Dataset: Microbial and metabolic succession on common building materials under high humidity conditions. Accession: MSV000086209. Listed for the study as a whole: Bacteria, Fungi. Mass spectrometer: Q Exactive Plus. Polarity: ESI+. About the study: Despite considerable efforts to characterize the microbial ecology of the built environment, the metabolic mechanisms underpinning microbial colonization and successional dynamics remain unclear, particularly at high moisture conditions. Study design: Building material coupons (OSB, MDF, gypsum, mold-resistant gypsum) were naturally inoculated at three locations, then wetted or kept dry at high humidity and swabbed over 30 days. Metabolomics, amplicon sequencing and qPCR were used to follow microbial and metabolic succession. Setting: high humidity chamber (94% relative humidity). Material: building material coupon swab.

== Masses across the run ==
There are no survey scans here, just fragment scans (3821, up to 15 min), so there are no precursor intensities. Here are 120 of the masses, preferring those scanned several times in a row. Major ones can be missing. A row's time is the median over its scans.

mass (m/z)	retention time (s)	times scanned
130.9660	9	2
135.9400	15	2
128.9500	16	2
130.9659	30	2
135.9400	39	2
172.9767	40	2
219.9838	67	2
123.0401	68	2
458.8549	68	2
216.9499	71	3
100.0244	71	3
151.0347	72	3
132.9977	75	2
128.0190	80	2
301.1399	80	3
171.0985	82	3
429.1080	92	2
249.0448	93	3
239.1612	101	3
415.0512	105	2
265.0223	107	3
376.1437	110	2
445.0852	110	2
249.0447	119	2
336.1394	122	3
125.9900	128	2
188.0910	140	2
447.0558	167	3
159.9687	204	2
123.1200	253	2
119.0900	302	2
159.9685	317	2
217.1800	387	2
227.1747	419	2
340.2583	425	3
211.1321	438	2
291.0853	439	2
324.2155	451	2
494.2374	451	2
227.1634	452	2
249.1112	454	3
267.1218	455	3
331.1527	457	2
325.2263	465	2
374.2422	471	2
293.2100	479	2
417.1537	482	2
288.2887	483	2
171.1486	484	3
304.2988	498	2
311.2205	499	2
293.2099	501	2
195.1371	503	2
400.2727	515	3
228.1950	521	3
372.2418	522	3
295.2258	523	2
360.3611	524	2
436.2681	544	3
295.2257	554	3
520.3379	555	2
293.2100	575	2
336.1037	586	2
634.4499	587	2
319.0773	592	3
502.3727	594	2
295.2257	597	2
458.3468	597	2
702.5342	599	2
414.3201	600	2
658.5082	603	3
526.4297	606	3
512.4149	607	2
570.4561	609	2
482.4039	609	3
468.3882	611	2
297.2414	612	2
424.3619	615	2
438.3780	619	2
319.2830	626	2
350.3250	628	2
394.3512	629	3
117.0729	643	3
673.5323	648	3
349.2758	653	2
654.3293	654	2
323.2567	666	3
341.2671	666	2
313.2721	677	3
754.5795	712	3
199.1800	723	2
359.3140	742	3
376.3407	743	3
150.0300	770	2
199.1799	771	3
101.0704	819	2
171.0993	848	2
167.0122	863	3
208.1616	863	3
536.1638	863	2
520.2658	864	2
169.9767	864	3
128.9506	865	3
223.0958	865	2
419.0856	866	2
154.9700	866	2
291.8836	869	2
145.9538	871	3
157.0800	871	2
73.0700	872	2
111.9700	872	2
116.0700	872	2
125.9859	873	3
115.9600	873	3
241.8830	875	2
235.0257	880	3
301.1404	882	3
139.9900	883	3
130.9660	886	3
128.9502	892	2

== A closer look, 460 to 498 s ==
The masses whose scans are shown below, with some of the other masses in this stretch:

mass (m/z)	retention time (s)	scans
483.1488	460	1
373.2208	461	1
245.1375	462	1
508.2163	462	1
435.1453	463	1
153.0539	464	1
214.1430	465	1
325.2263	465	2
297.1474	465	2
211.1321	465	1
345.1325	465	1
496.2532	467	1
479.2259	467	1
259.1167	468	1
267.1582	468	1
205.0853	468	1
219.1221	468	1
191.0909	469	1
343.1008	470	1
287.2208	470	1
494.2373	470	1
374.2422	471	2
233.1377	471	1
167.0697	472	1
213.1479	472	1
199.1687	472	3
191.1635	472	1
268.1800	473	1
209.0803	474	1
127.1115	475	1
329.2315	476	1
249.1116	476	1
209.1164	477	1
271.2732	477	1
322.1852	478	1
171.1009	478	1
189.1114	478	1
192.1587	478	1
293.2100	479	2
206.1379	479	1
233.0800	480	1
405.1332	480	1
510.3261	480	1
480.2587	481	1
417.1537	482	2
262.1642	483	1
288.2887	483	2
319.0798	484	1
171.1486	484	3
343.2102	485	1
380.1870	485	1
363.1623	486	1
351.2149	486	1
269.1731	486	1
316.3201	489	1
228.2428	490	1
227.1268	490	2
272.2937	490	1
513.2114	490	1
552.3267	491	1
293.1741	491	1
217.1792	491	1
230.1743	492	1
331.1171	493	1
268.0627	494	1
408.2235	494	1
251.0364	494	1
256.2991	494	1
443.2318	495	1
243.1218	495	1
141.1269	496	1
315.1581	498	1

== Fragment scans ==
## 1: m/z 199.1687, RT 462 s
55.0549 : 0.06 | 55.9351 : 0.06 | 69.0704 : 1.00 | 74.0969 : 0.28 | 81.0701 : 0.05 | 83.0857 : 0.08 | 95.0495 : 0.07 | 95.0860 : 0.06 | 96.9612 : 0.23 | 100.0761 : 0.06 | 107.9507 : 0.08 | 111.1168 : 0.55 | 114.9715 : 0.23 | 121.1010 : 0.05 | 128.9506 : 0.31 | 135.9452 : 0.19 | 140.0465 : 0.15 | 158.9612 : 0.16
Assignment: Ion C12H23O2+, likely [M+H]+ of C12H22O2; structure open.
Peaks: m/z 55.0549 C4H7+; m/z 69.0704 C5H9+; m/z 81.0701 C6H9+; m/z 83.0857 C6H11+; m/z 95.0495 C6H7O+; m/z 95.0860 C7H11+; m/z 111.1168 C8H15+; m/z 121.1010 C9H13+

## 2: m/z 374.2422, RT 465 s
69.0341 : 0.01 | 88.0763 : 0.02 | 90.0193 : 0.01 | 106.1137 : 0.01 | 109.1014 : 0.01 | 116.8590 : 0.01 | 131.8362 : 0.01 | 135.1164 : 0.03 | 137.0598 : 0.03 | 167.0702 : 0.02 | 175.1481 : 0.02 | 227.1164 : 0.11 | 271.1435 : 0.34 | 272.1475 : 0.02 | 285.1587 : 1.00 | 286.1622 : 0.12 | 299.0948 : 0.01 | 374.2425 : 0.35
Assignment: Ion formula probably C21H32N3O3+. This ion alone may not settle the call.
Peaks: m/z 271.1435 C16H19N2O2+; m/z 285.1587 C17H21N2O2+; m/z 374.2425 precursor

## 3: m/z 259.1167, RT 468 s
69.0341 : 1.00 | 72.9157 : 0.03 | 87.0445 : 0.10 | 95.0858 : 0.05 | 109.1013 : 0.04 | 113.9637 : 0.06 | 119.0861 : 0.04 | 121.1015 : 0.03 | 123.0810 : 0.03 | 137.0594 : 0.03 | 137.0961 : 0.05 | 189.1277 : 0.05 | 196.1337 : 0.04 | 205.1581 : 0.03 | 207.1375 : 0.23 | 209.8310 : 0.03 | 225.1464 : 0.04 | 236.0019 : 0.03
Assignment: Composition C12H19O6+; not identified further.
Peaks: m/z 69.0341 C4H5O+; m/z 87.0445 C4H7O2+; m/z 95.0858 C7H11+; m/z 109.1013 C8H13+; m/z 137.0961 C9H13O+

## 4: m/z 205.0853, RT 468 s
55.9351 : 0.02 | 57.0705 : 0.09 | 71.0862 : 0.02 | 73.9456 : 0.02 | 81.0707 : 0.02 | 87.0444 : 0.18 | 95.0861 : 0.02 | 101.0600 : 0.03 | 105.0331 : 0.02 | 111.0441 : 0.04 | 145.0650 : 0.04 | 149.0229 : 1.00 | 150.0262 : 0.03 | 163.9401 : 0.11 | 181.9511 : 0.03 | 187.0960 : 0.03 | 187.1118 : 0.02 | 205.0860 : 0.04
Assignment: Tentatively Monobutyl phthalate, CCCCOC(=O)c1ccccc1C(=O)O (C12H14O4, [M+H-H2O]+).
Peaks: m/z 57.0705 C4H9+; m/z 87.0444 C4H7O2+; m/z 145.0650 C10H9O+; m/z 149.0229 C8H5O3+; m/z 205.0860 precursor
Candidates for C12H14O4 [M+H-H2O]+, with the chance of each: Monobutyl phthalate, CCCCOC(=O)c1ccccc1C(=O)O (0.65); none of these (0.35)

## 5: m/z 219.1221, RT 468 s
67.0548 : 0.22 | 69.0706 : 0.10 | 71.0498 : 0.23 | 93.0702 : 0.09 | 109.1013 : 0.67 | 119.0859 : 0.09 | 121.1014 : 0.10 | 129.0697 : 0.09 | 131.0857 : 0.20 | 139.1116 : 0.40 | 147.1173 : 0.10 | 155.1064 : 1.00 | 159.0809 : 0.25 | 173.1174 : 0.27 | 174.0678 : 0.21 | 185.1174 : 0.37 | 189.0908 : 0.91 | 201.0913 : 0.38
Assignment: Ion C10H19O5+, likely [M+H]+ of C10H18O5; structure open.
Peaks: m/z 67.0548 C5H7+; m/z 69.0706 C5H9+; m/z 71.0498 C4H7O+; m/z 93.0702 C7H9+; m/z 109.1013 C8H13+; m/z 119.0859 C9H11+; m/z 121.1014 C9H13+; m/z 129.0697 C10H9+; m/z 139.1116 C9H15O+; m/z 155.1064 C9H15O2+; m/z 173.1174 C9H17O3+
Candidates for C10H18O5 [M+H]+, with the chance of each: 2-Hydroxydecanedioic acid, O=C(O)CCCCCCCC(O)C(=O)O (0.13); none of these (0.87)

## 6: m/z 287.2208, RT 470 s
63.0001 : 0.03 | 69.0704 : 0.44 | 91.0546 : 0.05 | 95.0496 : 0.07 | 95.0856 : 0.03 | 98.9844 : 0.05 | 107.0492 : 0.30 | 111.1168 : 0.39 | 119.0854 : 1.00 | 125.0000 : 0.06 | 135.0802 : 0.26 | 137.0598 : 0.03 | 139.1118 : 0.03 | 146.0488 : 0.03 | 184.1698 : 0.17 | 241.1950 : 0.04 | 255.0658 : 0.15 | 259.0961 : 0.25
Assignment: [M+H]+ of C16H30O4, probably 2,2,4-Trimethyl-1,3-pentadienol diisobutyrate, CC(C)C(=O)OCC(C)(C)C(OC(=O)C(C)C)C(C)C.
Peaks: m/z 69.0704 C5H9+; m/z 91.0546 C7H7+; m/z 95.0496 C6H7O+; m/z 107.0492 C7H7O+; m/z 111.1168 C8H15+; m/z 119.0854 C9H11+; m/z 135.0802 C9H11O+
Candidates for C16H30O4 [M+H]+, with the chance of each: 2,2,4-Trimethyl-1,3-pentadienol diisobutyrate, CC(C)C(=O)OCC(C)(C)C(OC(=O)C(C)C)C(C)C (0.79); none of these (0.21)

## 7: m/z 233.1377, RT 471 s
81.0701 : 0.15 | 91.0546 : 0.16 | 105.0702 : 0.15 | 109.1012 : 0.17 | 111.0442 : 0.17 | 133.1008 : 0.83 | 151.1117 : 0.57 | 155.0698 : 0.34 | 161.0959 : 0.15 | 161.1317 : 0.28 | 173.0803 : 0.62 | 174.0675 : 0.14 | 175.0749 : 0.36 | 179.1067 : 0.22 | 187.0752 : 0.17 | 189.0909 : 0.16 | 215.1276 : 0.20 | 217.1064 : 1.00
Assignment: Ion C11H21O5+, likely [M+H]+ of C11H20O5; structure open.
Peaks: m/z 81.0701 C6H9+; m/z 91.0546 C7H7+; m/z 105.0702 C8H9+; m/z 109.1012 C8H13+; m/z 111.0442 C6H7O2+; m/z 133.1008 C10H13+; m/z 151.1117 C10H15O+; m/z 155.0698 C8H11O3+; m/z 161.0959 C11H13O+; m/z 173.0803 C8H13O4+; m/z 179.1067 C11H15O2+; m/z 215.1276 C11H19O4+; m/z 217.1064 C10H17O5+
Candidates for C11H20O5 [M+H]+, with the chance of each: 3-hydroxyundecanedioic acid, O=C(O)CCCCCCCC(O)CC(=O)O (0.14); none of these (0.86)

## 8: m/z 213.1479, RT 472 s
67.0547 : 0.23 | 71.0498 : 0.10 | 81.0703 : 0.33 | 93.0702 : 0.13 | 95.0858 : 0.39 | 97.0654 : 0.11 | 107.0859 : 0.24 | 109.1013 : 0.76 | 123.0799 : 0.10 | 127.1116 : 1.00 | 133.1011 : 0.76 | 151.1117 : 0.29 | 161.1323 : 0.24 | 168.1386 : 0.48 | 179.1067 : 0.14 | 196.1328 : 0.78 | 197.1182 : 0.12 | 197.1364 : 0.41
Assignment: Ion C12H21O3+, likely [M+H]+ of C12H20O3; structure open.
Peaks: m/z 67.0547 C5H7+; m/z 71.0498 C4H7O+; m/z 81.0703 C6H9+; m/z 93.0702 C7H9+; m/z 95.0858 C7H11+; m/z 97.0654 C6H9O+; m/z 107.0859 C8H11+; m/z 109.1013 C8H13+; m/z 123.0799 C8H11O+; m/z 127.1116 C8H15O+; m/z 133.1011 C10H13+; m/z 151.1117 C10H15O+; m/z 179.1067 C11H15O2+

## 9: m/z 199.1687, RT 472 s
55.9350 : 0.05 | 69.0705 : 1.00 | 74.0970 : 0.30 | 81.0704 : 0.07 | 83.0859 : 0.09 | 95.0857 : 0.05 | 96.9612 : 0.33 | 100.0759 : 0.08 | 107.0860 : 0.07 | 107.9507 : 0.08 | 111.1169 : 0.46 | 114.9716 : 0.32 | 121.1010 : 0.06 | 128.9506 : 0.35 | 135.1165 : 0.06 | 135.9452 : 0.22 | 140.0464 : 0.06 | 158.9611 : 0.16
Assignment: Ion C12H23O2+, likely [M+H]+ of C12H22O2; structure open. Some main peaks are unassigned, so the spectrum may be mixed.

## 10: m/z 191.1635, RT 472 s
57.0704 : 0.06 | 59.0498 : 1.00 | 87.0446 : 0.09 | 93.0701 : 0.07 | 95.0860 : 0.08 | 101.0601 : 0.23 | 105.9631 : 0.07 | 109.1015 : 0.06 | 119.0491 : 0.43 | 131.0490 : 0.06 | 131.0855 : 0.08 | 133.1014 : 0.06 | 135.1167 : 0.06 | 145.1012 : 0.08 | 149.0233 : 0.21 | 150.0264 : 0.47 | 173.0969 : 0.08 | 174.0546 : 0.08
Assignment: Ion formula probably C10H23O3+.
Peaks: m/z 57.0704 C4H9+; m/z 59.0498 C3H7O+; m/z 87.0446 C4H7O2+; m/z 93.0701 C7H9+; m/z 95.0860 C7H11+; m/z 101.0601 C5H9O2+; m/z 109.1015 C8H13+
Candidates for C10H22O3 [M+H]+, with the chance of each: 1-(1-butoxypropan-2-yloxy)propan-2-ol, CCCCOCC(C)OCC(C)O (0.27); none of these (0.73)

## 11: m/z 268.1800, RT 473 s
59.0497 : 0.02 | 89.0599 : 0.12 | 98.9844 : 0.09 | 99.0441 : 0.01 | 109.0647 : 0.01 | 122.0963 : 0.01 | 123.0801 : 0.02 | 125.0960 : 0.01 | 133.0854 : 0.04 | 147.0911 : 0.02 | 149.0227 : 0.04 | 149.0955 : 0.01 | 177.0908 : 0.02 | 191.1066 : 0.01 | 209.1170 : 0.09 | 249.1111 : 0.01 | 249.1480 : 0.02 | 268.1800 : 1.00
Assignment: Small ions: 147.0911 C9H11N2+, 122.0963 C8H12N+, 89.0599 C4H9O2+, 59.0497 C3H7O+. Possible markers: 89.0599 (polyethylene glycol unit). No confident formula. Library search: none.

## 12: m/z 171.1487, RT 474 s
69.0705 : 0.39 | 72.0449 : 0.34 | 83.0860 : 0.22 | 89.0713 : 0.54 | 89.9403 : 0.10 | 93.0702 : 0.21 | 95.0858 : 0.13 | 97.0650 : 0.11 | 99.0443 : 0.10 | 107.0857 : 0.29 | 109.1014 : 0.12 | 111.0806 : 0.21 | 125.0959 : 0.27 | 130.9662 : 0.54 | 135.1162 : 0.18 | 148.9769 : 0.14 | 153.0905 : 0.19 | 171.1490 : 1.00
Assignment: Composition C9H19N2O+; not identified further.
Peaks: m/z 69.0705 C5H9+; m/z 72.0449 C3H6NO+; m/z 83.0860 C6H11+; m/z 89.0713 C3H9N2O+; m/z 93.0702 C7H9+; m/z 95.0858 C7H11+; m/z 97.0650 C6H9O+; m/z 107.0857 C8H11+; m/z 109.1014 C8H13+; m/z 111.0806 C7H11O+; m/z 125.0959 C8H13O+; m/z 171.1490 precursor

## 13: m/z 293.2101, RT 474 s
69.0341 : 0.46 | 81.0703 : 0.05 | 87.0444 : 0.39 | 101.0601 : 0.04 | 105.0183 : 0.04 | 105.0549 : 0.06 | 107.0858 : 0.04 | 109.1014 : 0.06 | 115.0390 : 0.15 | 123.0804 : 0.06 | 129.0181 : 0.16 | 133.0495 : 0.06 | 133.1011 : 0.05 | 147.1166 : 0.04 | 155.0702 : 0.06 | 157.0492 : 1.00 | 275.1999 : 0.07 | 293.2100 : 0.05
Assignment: Ion formula probably C18H29O3+. This scan alone may not settle the call. Some main peaks are unassigned, so the spectrum may be mixed.

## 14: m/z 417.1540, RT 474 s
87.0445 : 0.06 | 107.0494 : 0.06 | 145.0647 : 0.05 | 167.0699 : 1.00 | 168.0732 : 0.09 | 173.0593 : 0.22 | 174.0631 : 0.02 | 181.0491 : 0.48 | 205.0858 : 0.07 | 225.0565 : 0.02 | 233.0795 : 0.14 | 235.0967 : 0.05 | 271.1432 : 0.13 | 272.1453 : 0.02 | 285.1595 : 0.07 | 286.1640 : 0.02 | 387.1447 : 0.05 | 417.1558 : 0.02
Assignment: Composition C22H25O8+; not identified further. Likely class: Furanoid lignans.
Peaks: m/z 87.0445 C4H7O2+; m/z 107.0494 C7H7O+; m/z 145.0647 C10H9O+; m/z 167.0699 C9H11O3+; m/z 173.0593 C11H9O2+; m/z 181.0491 C9H9O4+; m/z 205.0858 C12H13O3+; m/z 235.0967 C13H15O4+; m/z 387.1447 C21H23O7+; m/z 417.1558 precursor
Candidates for C22H26O9 [M+H-H2O]+, with the chance of each: Ciwujiatone, COc1cc(C(=O)C2COC(c3cc(OC)c(O)c(OC)c3)C2CO)cc(OC)c1O (0.34); none of these (0.66)

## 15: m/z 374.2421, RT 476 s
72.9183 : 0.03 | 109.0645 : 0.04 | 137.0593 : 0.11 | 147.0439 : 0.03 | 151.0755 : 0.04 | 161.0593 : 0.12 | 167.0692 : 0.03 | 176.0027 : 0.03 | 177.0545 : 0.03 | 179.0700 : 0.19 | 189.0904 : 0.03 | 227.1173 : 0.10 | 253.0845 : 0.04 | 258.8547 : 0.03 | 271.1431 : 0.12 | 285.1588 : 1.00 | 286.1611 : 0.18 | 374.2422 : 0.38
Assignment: Ranked ion formulas (unconfirmed): C21H32N3O3+ 0.37. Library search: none.

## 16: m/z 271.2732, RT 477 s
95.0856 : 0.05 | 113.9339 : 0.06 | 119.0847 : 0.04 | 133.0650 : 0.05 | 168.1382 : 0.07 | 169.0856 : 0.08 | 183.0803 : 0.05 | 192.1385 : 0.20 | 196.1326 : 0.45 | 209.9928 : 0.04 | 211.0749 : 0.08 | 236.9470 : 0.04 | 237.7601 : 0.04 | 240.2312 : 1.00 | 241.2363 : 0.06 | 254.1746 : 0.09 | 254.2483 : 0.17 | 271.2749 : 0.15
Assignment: Tentatively putrescine-C12:0, CCCCCCCCCCCC(=O)NCCCCN or a related isomer (C16H34N2O, [M+H]+).
Peaks: m/z 95.0856 C7H11+; m/z 119.0847 C9H11+; m/z 240.2312 C15H30NO+; m/z 254.2483 C16H32NO+; m/z 271.2749 precursor

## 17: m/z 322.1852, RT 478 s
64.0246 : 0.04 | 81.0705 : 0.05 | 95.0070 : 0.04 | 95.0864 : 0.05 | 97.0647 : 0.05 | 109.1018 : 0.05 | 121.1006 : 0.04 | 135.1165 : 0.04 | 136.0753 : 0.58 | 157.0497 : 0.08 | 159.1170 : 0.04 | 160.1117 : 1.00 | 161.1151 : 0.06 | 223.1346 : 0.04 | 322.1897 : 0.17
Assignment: Ion formula probably C14H28NO7+. This scan alone may not settle the call.
Peaks: m/z 81.0705 C6H9+; m/z 95.0864 C7H11+; m/z 97.0647 C6H9O+; m/z 109.1018 C8H13+; m/z 157.0497 C7H9O4+; m/z 160.1117 C11H14N+

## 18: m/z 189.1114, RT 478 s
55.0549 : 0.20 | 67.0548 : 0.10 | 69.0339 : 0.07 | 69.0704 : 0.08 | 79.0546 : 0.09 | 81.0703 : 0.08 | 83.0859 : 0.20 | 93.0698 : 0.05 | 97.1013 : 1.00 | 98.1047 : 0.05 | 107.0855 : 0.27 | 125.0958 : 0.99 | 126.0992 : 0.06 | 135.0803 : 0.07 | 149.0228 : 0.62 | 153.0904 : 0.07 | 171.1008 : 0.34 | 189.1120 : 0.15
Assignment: Azelaic acid, C9H16O4, [M+H]+, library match (level 2). SMILES O=C(O)CCCCCCCC(=O)O. Class: Fatty Acyls.
Peaks: m/z 55.0549 C4H7+; m/z 67.0548 C5H7+; m/z 69.0339 C4H5O+; m/z 69.0704 C5H9+; m/z 79.0546 C6H7+; m/z 81.0703 C6H9+; m/z 83.0859 C6H11+; m/z 93.0698 C7H9+; m/z 97.1013 C7H13+; m/z 107.0855 C8H11+; m/z 125.0958 C8H13O+; m/z 135.0803 C9H11O+; m/z 153.0904 C9H13O2+; m/z 171.1008 C9H15O3+; m/z 189.1120 precursor

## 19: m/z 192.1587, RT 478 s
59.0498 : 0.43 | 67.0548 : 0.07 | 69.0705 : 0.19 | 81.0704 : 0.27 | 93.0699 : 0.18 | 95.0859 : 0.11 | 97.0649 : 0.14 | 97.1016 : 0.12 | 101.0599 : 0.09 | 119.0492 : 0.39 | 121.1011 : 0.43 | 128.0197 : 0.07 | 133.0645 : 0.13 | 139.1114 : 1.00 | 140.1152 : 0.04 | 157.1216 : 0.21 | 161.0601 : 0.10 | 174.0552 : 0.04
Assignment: Ion C9H22NO3+, likely [M+NH4]+ of C9H18O3; structure open.
Peaks: m/z 59.0498 C3H7O+; m/z 67.0548 C5H7+; m/z 69.0705 C5H9+; m/z 81.0704 C6H9+; m/z 93.0699 C7H9+; m/z 95.0859 C7H11+; m/z 97.0649 C6H9O+; m/z 97.1016 C7H13+; m/z 101.0599 C5H9O2+; m/z 121.1011 C9H13+; m/z 139.1114 C9H15O+; m/z 157.1216 C9H17O2+
Candidates for C9H18O3 [M+NH4]+, with the chance of each: 7-hydroxy pelargonic acid, CCC(O)CCCCCC(=O)O (0.05); 9-Hydroxynonanoic acid, O=C(O)CCCCCCCCO (0.05); 8-hydroxynonanoic acid, CC(O)CCCCCCC(=O)O (0.04); none of these (0.86)

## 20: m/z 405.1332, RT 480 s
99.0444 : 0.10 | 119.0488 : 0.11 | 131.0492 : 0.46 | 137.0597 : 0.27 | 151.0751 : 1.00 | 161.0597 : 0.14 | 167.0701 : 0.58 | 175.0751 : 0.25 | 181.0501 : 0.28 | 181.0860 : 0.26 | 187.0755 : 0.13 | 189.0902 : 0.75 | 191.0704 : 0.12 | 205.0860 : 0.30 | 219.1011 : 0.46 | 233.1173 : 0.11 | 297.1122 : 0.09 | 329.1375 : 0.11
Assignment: Likely calcium adduct ion: CaC18H25N2O6+.

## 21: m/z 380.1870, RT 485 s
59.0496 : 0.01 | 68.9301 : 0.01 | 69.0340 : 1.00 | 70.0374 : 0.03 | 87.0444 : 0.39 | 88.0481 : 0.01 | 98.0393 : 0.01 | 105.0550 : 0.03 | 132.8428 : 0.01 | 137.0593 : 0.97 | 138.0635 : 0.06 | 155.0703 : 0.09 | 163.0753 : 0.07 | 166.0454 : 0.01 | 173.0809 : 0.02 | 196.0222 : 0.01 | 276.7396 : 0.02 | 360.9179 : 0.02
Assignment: Small ions: 155.0703 C8H11O3+, 87.0444 C4H7O2+, 69.0340 C4H5O+. Ranked ion formulas (unconfirmed): C20H30NO4S+ 0.39. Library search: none.

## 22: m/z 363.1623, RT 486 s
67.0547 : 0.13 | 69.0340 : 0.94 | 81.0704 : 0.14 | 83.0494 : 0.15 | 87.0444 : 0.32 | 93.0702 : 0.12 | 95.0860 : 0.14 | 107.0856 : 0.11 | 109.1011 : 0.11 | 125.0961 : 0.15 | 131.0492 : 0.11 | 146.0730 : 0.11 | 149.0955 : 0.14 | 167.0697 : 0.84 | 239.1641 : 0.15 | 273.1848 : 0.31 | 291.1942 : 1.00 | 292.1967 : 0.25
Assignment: Ion C16H27O9+, likely [M+H]+ of C16H26O9; structure open. This scan alone may not settle the call.
Peaks: m/z 67.0547 C5H7+; m/z 69.0340 C4H5O+; m/z 81.0704 C6H9+; m/z 83.0494 C5H7O+; m/z 87.0444 C4H7O2+; m/z 93.0702 C7H9+; m/z 95.0860 C7H11+; m/z 107.0856 C8H11+; m/z 109.1011 C8H13+; m/z 125.0961 C8H13O+; m/z 131.0492 C9H7O+; m/z 146.0730 C10H10O+•; m/z 149.0955 C10H13O+; m/z 167.0697 C9H11O3+; m/z 239.1641 C14H23O3+
Candidates for C16H26O9 [M+H]+, with the chance of each: CC(O)CC(=O)OC(C)CC(=O)OC(C)CC(=O)OC(C)CC(=O)O (0.35); none of these (0.65)

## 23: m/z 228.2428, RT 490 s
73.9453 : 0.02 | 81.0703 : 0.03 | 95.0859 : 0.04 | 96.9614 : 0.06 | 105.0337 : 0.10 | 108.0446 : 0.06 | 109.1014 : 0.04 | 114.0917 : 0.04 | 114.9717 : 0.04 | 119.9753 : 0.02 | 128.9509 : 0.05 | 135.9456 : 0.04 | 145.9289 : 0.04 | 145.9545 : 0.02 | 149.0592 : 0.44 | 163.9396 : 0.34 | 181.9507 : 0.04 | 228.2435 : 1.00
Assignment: No confident formula. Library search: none.

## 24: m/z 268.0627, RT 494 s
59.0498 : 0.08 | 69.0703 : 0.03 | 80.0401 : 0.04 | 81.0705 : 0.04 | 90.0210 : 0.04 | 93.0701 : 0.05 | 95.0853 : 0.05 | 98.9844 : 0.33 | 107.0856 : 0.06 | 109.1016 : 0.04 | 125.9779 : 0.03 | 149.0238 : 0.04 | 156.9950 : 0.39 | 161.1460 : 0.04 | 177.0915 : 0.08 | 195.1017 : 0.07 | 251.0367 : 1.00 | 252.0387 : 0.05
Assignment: [M+NH4]+ of C12H10O4S, probably Bisphenol S, O=S(=O)(c1ccc(O)cc1)c1ccc(O)cc1. Likely class: Benzene and substituted derivatives.
Peaks: m/z 59.0498 C3H7O+; m/z 93.0701 C7H9+; m/z 95.0853 C7H11+; m/z 107.0856 C8H11+; m/z 149.0238 C8H5O3+; m/z 156.9950 C6H5O3S+ (piece *S(=O)(=O)c1ccc(O)cc1); m/z 177.0915 C11H13O2+; m/z 251.0367 C12H11O4S+
Candidates for C12H10O4S [M+NH4]+, with the chance of each: Bisphenol S, O=S(=O)(c1ccc(O)cc1)c1ccc(O)cc1 (0.74); none of these (0.26)

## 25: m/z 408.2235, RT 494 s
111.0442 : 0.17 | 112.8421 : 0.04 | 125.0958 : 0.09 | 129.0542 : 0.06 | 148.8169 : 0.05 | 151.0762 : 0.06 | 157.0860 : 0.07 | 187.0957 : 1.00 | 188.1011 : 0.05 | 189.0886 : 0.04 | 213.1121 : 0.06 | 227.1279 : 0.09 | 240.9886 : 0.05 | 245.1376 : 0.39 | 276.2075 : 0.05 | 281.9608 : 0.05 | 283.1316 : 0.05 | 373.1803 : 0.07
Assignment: Ion C18H34NO9+, likely [M+NH4]+ of C18H30O9; structure open. Likely class: Carboxylic acids and derivatives.
Peaks: m/z 111.0442 C6H7O2+; m/z 125.0958 C8H13O+; m/z 129.0542 C6H9O3+; m/z 151.0762 C9H11O2+; m/z 157.0860 C8H13O3+; m/z 187.0957 C9H15O4+; m/z 213.1121 C11H17O4+; m/z 227.1279 C12H19O4+; m/z 245.1376 C12H21O5+
Candidates for C18H30O9 [M+NH4]+, with the chance of each: CC(COC(=O)CCCCC(=O)O)OCC(C)OC(=O)CCCCC(=O)O (0.19); CC(COCC(C)OC(=O)CCCCC(=O)O)OC(=O)CCCCC(=O)O (in silico) (0.08); none of these (0.73)

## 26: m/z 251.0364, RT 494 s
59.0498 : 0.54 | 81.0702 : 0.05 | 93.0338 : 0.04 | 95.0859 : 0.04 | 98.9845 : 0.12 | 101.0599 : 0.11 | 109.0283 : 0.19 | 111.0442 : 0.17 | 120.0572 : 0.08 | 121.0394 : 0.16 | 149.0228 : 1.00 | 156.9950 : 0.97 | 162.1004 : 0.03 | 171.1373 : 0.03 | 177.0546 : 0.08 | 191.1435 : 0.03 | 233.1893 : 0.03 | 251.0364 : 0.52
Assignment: Elutes with scan 24, and the two masses fit one molecule, C12H10O4S, as [M+NH4]+ there and [M+H]+ here. So this ion is probably C12H11O4S+.
Peaks: m/z 109.0283 C6H5O2+; m/z 111.0442 C6H7O2+; m/z 149.0228 C8H5O3+; m/z 156.9950 C6H5O3S+; m/z 177.0546 C10H9O3+; m/z 251.0364 precursor

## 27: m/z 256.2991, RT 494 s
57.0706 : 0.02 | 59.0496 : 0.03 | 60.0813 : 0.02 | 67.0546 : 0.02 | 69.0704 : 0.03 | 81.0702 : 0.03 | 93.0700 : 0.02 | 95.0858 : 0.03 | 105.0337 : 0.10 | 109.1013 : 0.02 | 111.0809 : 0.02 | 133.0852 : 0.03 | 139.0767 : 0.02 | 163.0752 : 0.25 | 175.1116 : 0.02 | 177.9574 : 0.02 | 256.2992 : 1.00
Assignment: Ion formula probably C17H38N+.

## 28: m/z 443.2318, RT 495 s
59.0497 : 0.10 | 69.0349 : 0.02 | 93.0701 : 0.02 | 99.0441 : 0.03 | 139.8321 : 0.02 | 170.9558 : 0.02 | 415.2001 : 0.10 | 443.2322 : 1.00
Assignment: Ion formula probably C28H31N2O3+.
Peaks: m/z 59.0497 C3H7O+; m/z 93.0701 C7H9+; m/z 99.0441 C5H7O2+; m/z 415.2001 C26H27N2O3+; m/z 443.2322 precursor

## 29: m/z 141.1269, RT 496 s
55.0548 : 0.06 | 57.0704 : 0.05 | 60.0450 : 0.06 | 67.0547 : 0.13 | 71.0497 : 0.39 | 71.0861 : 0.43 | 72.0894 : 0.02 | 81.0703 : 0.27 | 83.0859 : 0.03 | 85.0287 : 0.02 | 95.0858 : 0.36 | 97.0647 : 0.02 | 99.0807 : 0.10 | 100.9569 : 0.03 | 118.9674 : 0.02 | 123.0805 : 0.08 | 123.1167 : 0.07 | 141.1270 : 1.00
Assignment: Composition C9H17O+; not identified further.
Peaks: m/z 55.0548 C4H7+; m/z 57.0704 C4H9+; m/z 67.0547 C5H7+; m/z 71.0497 C4H7O+; m/z 71.0861 C5H11+; m/z 81.0703 C6H9+; m/z 83.0859 C6H11+; m/z 95.0858 C7H11+; m/z 97.0647 C6H9O+; m/z 99.0807 C6H11O+; m/z 123.1167 C9H15+; m/z 141.1270 precursor

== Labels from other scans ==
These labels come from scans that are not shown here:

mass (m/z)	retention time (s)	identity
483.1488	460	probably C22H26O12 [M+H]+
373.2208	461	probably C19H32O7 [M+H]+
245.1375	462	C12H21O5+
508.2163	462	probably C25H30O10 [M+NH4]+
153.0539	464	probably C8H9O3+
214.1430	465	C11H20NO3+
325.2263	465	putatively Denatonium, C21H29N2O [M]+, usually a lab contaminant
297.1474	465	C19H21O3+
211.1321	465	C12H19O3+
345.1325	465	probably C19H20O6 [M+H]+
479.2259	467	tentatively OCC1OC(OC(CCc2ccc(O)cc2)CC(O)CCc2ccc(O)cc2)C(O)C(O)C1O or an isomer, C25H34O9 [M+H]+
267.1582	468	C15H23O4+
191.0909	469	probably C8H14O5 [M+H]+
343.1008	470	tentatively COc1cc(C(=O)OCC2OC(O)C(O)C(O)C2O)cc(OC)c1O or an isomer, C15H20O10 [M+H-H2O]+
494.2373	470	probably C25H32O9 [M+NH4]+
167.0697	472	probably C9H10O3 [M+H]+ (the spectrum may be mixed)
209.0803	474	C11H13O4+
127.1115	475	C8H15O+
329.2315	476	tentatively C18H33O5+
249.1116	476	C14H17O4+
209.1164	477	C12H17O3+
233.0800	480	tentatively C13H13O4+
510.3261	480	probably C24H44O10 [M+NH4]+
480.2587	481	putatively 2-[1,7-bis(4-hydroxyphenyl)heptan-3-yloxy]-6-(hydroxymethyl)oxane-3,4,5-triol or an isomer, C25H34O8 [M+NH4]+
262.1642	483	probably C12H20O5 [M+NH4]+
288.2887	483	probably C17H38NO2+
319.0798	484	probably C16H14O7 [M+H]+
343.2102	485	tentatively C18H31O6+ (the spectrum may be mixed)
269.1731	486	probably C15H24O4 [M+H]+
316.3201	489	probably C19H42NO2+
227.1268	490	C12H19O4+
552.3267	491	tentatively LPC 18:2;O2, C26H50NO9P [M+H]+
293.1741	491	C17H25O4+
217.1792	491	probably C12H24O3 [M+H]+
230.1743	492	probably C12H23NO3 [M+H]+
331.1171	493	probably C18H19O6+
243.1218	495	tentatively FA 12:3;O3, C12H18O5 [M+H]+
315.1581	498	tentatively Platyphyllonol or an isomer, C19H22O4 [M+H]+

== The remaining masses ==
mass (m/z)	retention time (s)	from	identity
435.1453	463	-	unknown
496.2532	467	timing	probably [M+NH4]+ of the molecule that gives 479.2259 (C25H34O9)
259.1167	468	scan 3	C12H19O6+
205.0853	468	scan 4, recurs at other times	tentatively Monobutyl phthalate, C12H14O4 [M+H-H2O]+, usually a lab contaminant (perhaps background, or a peak's tail)
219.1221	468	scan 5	probably C10H18O5 [M+H]+
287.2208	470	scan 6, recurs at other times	likely 2,2,4-Trimethyl-1,3-pentadienol diisobutyrate, C16H30O4 [M+H]+, usually a lab contaminant (perhaps background, or a peak's tail)
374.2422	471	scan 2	tentatively C21H32N3O3+
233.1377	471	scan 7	probably C11H20O5 [M+H]+
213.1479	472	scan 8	probably C12H20O3 [M+H]+
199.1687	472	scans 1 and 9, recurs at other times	probably C12H22O2 [M+H]+ (perhaps background, or a peak's tail)
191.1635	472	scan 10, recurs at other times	tentatively C10H23O3+ (perhaps background, or a peak's tail)
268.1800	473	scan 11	unknown
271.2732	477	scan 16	tentatively putrescine-C12:0 or an isomer, C16H34N2O [M+H]+
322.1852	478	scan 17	tentatively C14H28NO7+
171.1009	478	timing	probably [M+H-H2O]+ of the molecule that gives 189.1114 (putatively Azelaic acid)
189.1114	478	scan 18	putatively Azelaic acid, C9H16O4 [M+H]+
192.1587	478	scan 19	probably C9H18O3 [M+NH4]+
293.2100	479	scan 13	tentatively C18H29O3+ (the spectrum may be mixed)
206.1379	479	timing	probably [M+NH4]+ of the molecule that gives 189.1114 (putatively Azelaic acid)
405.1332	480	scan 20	probably a calcium adduct ion
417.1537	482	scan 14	C22H25O8+
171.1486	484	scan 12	C9H19N2O+
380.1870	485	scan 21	unknown
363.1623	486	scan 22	probably C16H26O9 [M+H]+
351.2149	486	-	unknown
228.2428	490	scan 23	unknown
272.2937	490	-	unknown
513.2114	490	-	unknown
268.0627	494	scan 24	likely Bisphenol S, C12H10O4S [M+NH4]+, usually a lab contaminant
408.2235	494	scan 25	probably C18H30O9 [M+NH4]+
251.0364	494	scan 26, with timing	probably [M+H]+ of the molecule that gives 268.0627 (likely Bisphenol S), usually a lab contaminant
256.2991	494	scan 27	tentatively C17H38N+
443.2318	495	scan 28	tentatively C28H31N2O3+
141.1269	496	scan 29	C9H17O+

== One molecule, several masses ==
- At 467 s, 2 masses probably come from one molecule, tentatively OCC1OC(OC(CCc2ccc(O)cc2)CC(O)CCc2ccc(O)cc2)C(O)C(O)C1O or an isomer (C25H34O9): 479.2259 [M+H]+ and 496.2532 [M+NH4]+.
- At 478 s, 3 masses probably come from one molecule, putatively Azelaic acid (C9H16O4): 189.1114 [M+H]+, 206.1379 [M+NH4]+ and 171.1009 [M+H-H2O]+.
- At 494 s, 2 masses probably come from one molecule, likely Bisphenol S (C12H10O4S), usually a lab contaminant: 268.0627 [M+NH4]+ and 251.0364 [M+H]+.